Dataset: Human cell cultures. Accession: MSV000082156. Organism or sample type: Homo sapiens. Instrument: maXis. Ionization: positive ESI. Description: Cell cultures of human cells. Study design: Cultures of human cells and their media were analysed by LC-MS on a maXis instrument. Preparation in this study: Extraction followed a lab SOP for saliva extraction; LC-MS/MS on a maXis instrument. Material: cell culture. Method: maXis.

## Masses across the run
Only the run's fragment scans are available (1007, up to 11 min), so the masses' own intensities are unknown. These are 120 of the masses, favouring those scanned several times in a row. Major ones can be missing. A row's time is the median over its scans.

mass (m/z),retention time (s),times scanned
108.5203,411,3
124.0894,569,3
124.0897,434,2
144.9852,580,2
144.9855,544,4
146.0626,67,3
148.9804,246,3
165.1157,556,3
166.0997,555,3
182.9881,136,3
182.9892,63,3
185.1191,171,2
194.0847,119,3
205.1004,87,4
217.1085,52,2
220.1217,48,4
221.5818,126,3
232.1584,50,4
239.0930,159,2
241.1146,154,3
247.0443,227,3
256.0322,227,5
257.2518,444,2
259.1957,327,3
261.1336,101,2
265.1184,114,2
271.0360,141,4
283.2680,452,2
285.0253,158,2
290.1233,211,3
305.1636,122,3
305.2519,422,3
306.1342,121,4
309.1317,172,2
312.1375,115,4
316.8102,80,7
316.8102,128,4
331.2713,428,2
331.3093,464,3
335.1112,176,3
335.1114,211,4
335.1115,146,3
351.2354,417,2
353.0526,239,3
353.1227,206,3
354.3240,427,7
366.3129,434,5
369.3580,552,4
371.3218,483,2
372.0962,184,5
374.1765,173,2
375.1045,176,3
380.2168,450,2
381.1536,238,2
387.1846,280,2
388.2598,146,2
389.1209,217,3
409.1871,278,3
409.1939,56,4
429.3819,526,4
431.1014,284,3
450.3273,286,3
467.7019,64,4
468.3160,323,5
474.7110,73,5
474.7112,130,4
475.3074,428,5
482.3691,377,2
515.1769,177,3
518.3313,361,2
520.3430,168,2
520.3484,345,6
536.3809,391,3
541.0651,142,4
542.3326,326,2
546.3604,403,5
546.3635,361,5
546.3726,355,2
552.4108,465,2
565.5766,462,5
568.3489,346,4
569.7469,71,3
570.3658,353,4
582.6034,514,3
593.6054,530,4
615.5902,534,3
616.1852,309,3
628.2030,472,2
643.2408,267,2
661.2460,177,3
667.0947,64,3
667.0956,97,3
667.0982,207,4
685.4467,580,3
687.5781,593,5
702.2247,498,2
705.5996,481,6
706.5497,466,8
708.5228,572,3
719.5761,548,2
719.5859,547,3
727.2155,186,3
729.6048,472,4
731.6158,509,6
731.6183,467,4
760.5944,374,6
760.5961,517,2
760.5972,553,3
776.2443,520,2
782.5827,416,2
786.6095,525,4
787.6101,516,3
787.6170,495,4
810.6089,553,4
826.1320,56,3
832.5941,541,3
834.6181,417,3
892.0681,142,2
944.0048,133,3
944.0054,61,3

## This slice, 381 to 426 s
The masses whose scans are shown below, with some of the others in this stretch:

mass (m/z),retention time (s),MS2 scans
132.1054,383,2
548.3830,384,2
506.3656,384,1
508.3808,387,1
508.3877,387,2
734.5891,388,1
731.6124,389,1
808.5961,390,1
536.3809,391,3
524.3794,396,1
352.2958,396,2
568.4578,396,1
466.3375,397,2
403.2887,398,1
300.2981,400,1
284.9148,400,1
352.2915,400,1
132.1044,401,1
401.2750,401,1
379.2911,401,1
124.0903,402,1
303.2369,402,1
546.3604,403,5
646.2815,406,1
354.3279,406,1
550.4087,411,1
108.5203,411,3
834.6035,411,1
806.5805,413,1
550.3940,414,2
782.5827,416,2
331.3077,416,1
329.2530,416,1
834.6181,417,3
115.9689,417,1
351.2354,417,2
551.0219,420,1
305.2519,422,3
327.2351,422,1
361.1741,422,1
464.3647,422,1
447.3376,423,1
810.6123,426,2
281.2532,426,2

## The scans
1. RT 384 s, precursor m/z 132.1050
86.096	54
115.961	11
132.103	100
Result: Ion C6H14NO2+, likely [M+H]+ of C6H13NO2; structure open. Likely class: Carboxylic acids and derivatives.
Candidates for C6H13NO2 [M+H]+, with the chance of each: Isoleucine, CCC(C)C(N)C(=O)O, p=13%; Leucine, CC(C)CC(N)C(=O)O, p=5%; not listed, p=82%
Fragment ions: 132.103: C6H14NO2+ precursor; 86.096: C5H12N+ (CH2O2 lost)

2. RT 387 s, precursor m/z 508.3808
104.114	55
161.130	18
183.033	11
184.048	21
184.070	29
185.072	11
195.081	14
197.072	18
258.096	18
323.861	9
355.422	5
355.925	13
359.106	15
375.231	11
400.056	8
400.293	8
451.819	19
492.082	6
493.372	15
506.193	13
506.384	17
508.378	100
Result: Ion formula probably C26H55NO6P+. Much of the strong signal is not assigned to this ion.

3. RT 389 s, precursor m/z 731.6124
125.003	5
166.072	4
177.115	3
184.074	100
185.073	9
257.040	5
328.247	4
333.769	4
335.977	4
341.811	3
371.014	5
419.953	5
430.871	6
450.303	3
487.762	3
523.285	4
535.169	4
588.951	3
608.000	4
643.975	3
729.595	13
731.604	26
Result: sphingomyelin; SM 36:1;O2; C41H83N2O6P; [M+H]+.
Fragment ions: 731.604: C41H84N2O6P+ precursor; 184.074: C5H15NO4P+

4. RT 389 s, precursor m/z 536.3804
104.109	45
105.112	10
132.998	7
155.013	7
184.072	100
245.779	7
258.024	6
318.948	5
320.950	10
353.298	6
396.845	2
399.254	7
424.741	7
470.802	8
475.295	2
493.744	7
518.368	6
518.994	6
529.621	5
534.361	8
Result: Tentatively the lipid LPC 19:1 (C27H54NO7P, [M+H]+).
Fragment ions: 518.368: C27H53NO6P+ (H2O lost); 399.254: C18H40O7P+; 184.072: C5H15NO4P+; 104.109: C5H14NO+

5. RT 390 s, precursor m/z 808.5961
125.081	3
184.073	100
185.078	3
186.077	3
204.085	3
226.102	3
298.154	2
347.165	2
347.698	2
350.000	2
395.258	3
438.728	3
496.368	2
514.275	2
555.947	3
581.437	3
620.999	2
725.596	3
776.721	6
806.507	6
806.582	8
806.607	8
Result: Ion formula probably C44H84NNaO8P+. Another ion of the same compound would help confirm this.

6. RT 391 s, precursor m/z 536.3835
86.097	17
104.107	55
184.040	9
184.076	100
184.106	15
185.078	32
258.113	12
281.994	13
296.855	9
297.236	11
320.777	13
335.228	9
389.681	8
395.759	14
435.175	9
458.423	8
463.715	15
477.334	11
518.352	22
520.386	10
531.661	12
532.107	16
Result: Low-mass fragments fit 104.107 C5H14NO+, 86.097 C5H12N+. Often a marker: 104.107 (choline); isomers are possible. No confident formula. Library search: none.

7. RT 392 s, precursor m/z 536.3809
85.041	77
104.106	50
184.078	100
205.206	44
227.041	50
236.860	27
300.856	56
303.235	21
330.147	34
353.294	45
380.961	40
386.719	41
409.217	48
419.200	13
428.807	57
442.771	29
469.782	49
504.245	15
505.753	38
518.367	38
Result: Ion formula probably C27H55NO7P+. This scan alone may not settle the call.

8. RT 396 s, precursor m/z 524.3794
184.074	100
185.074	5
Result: Composition C26H55NO7P+; not identified further. Likely class: Glycerophospholipids.
Fragment ions: 184.074: C5H15NO4P+

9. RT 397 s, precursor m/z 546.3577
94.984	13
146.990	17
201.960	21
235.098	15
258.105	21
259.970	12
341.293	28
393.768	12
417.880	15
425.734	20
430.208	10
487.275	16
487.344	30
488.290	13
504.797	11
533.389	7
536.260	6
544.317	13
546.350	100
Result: Ion formula probably C26H54NNaO7P+. This scan alone may not settle the call.

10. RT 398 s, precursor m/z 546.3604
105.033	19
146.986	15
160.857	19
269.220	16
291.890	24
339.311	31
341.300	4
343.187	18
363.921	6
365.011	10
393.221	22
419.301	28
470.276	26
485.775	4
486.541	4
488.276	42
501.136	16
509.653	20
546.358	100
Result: Composition C26H54NNaO7P+; not identified further. This scan alone may not settle the call.

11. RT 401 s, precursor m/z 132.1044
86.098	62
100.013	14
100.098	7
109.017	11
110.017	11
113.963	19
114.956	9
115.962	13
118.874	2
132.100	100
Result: Losses from the precursor: CH2O2 to 86.098. Low-mass fragments fit 86.098 C5H12N+. Often a marker: 86.098 (leucine or isoleucine immonium); isomers are possible. No confident formula. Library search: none.

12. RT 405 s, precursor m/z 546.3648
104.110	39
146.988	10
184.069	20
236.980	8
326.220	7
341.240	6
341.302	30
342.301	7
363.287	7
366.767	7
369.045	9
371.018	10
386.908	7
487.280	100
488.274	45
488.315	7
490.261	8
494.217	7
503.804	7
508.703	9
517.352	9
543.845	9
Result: Ion formula probably C28H53NO7P+. This scan alone may not settle the call.
Fragment ions: 488.315: C25H47NO6P+ (C3H6O lost); 488.274: C24H43NO7P+ (C4H10 lost); 487.280: C25H44O7P+ (C3H9N lost); 342.301: C20H40NO3+

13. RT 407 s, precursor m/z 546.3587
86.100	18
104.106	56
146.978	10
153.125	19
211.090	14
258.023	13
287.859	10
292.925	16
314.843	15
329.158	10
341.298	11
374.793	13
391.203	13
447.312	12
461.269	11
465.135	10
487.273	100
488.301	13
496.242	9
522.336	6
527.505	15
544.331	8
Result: Composition C26H54NNaO7P+; not identified further.

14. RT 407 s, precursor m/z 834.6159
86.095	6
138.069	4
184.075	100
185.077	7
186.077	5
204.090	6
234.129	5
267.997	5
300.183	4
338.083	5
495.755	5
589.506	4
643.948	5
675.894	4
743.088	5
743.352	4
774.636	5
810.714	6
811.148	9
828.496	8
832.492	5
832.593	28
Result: Tentatively the lipid PC 40:6 (C48H84NO8P, [M+H]+). This scan alone may not settle the call.
Fragment ions: 300.183: C15H26NO5+; 234.129: C17H16N+

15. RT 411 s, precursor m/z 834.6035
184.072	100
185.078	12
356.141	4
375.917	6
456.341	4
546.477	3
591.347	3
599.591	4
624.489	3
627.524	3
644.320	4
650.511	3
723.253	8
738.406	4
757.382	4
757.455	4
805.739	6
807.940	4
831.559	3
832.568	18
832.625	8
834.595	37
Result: phosphatidylcholine; PC 40:6; C48H84NO8P; [M+H]+.

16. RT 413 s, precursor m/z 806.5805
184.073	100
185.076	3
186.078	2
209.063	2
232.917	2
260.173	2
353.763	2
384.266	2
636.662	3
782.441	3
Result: Composition C46H81NO8P+; not identified further. This scan alone may not settle the call.
Fragment ions: 184.073: C5H15NO4P+

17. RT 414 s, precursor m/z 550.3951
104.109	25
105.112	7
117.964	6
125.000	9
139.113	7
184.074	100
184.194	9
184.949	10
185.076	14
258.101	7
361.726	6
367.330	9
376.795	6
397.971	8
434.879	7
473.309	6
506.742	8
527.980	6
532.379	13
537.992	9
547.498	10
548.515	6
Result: Ion C28H57NO7P+, likely [M+H]+ of C28H56NO7P; structure open. Likely class: Glycerophospholipids.
Fragment ions: 532.379: C28H55NO6P+ (H2O lost); 473.309: C25H46O6P+; 184.074: C5H15NO4P+; 139.113: C9H15O+; 125.000: C2H6O4P+; 104.109: C5H14NO+

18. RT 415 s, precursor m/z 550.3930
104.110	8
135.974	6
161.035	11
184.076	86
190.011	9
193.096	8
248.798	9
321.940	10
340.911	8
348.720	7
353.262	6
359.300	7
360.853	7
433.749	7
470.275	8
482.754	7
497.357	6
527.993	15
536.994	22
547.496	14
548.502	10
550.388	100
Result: Ion formula probably C28H57NO7P+. Likely class: Glycerophospholipids.
Fragment ions: 550.388: C28H57NO7P+ precursor; 497.357: C25H54O7P+ (C3H3N lost); 190.011: C2H9NO7P+; 161.035: C6H10O3P+

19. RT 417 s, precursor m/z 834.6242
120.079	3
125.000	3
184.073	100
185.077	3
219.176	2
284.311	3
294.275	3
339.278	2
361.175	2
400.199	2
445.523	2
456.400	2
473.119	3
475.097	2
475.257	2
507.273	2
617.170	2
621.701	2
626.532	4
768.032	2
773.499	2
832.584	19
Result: Ion formula probably C47H90KNO6P+. Another ion of the same compound would help confirm this.

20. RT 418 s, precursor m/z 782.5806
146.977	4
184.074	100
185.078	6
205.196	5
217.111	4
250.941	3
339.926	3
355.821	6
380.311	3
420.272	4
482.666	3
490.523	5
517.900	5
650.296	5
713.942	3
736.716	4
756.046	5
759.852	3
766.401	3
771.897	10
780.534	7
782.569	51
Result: Probably PC 36:4, C44H80NO8P, as [M+H]+.
Fragment ions: 782.569: C44H81NO8P+ precursor; 205.196: C15H25+; 184.074: C5H15NO4P+

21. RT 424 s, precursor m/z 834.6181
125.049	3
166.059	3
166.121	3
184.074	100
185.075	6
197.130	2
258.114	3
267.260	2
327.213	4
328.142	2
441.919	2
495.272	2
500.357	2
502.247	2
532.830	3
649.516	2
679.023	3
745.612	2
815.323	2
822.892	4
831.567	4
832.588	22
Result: Ion formula probably C47H90KNO6P+. Another ion of the same compound would help confirm this.

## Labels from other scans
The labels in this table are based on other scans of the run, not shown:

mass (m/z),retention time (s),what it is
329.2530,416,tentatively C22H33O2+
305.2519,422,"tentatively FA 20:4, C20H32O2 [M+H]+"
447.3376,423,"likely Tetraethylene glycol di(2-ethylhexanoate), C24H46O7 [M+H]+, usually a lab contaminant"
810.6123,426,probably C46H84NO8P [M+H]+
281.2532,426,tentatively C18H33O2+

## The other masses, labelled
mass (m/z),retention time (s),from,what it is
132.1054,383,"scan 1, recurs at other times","probably C6H13NO2 [M+H]+ (perhaps background, or a peak's tail)"
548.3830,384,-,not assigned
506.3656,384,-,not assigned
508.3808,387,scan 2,tentatively C26H55NO6P+ (the spectrum may be mixed)
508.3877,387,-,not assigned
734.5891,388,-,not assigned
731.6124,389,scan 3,"SM 36:1;O2, C41H83N2O6P [M+H]+"
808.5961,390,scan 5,tentatively C44H84NNaO8P+
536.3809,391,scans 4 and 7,"tentatively LPC 19:1, C27H54NO7P [M+H]+"
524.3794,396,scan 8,C26H55NO7P+
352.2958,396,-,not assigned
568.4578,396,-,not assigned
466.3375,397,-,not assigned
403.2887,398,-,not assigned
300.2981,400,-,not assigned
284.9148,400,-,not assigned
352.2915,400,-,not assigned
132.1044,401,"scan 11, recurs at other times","not assigned (perhaps background, or a peak's tail)"
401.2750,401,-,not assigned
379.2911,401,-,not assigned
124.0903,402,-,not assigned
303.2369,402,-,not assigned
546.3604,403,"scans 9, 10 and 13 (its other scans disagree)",tentatively C26H54NNaO7P+
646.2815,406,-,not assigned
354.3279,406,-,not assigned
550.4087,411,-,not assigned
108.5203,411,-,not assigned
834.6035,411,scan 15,"PC 40:6, C48H84NO8P [M+H]+"
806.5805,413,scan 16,probably C46H81NO8P+
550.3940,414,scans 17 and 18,probably C28H56NO7P [M+H]+
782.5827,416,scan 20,"likely PC 36:4, C44H80NO8P [M+H]+"
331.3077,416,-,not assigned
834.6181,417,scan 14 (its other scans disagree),"tentatively PC 40:6, C48H84NO8P [M+H]+"
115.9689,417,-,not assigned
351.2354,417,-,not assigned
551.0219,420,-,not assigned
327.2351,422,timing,probably [M+Na]+ of the molecule that gives 305.2519 (tentatively FA 20:4)
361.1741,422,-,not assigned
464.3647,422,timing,"probably [M+NH4]+ of the molecule that gives 447.3376 (likely Tetraethylene glycol di(2-ethylhexanoate)), usually a lab contaminant"

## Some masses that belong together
- At 422 s, 2 masses probably come from one molecule, tentatively FA 20:4 (C20H32O2): 305.2519 [M+H]+ and 327.2351 [M+Na]+.
- At 423 s, 2 masses probably come from one molecule, likely Tetraethylene glycol di(2-ethylhexanoate) (C24H46O7), usually a lab contaminant: 447.3376 [M+H]+ and 464.3647 [M+NH4]+.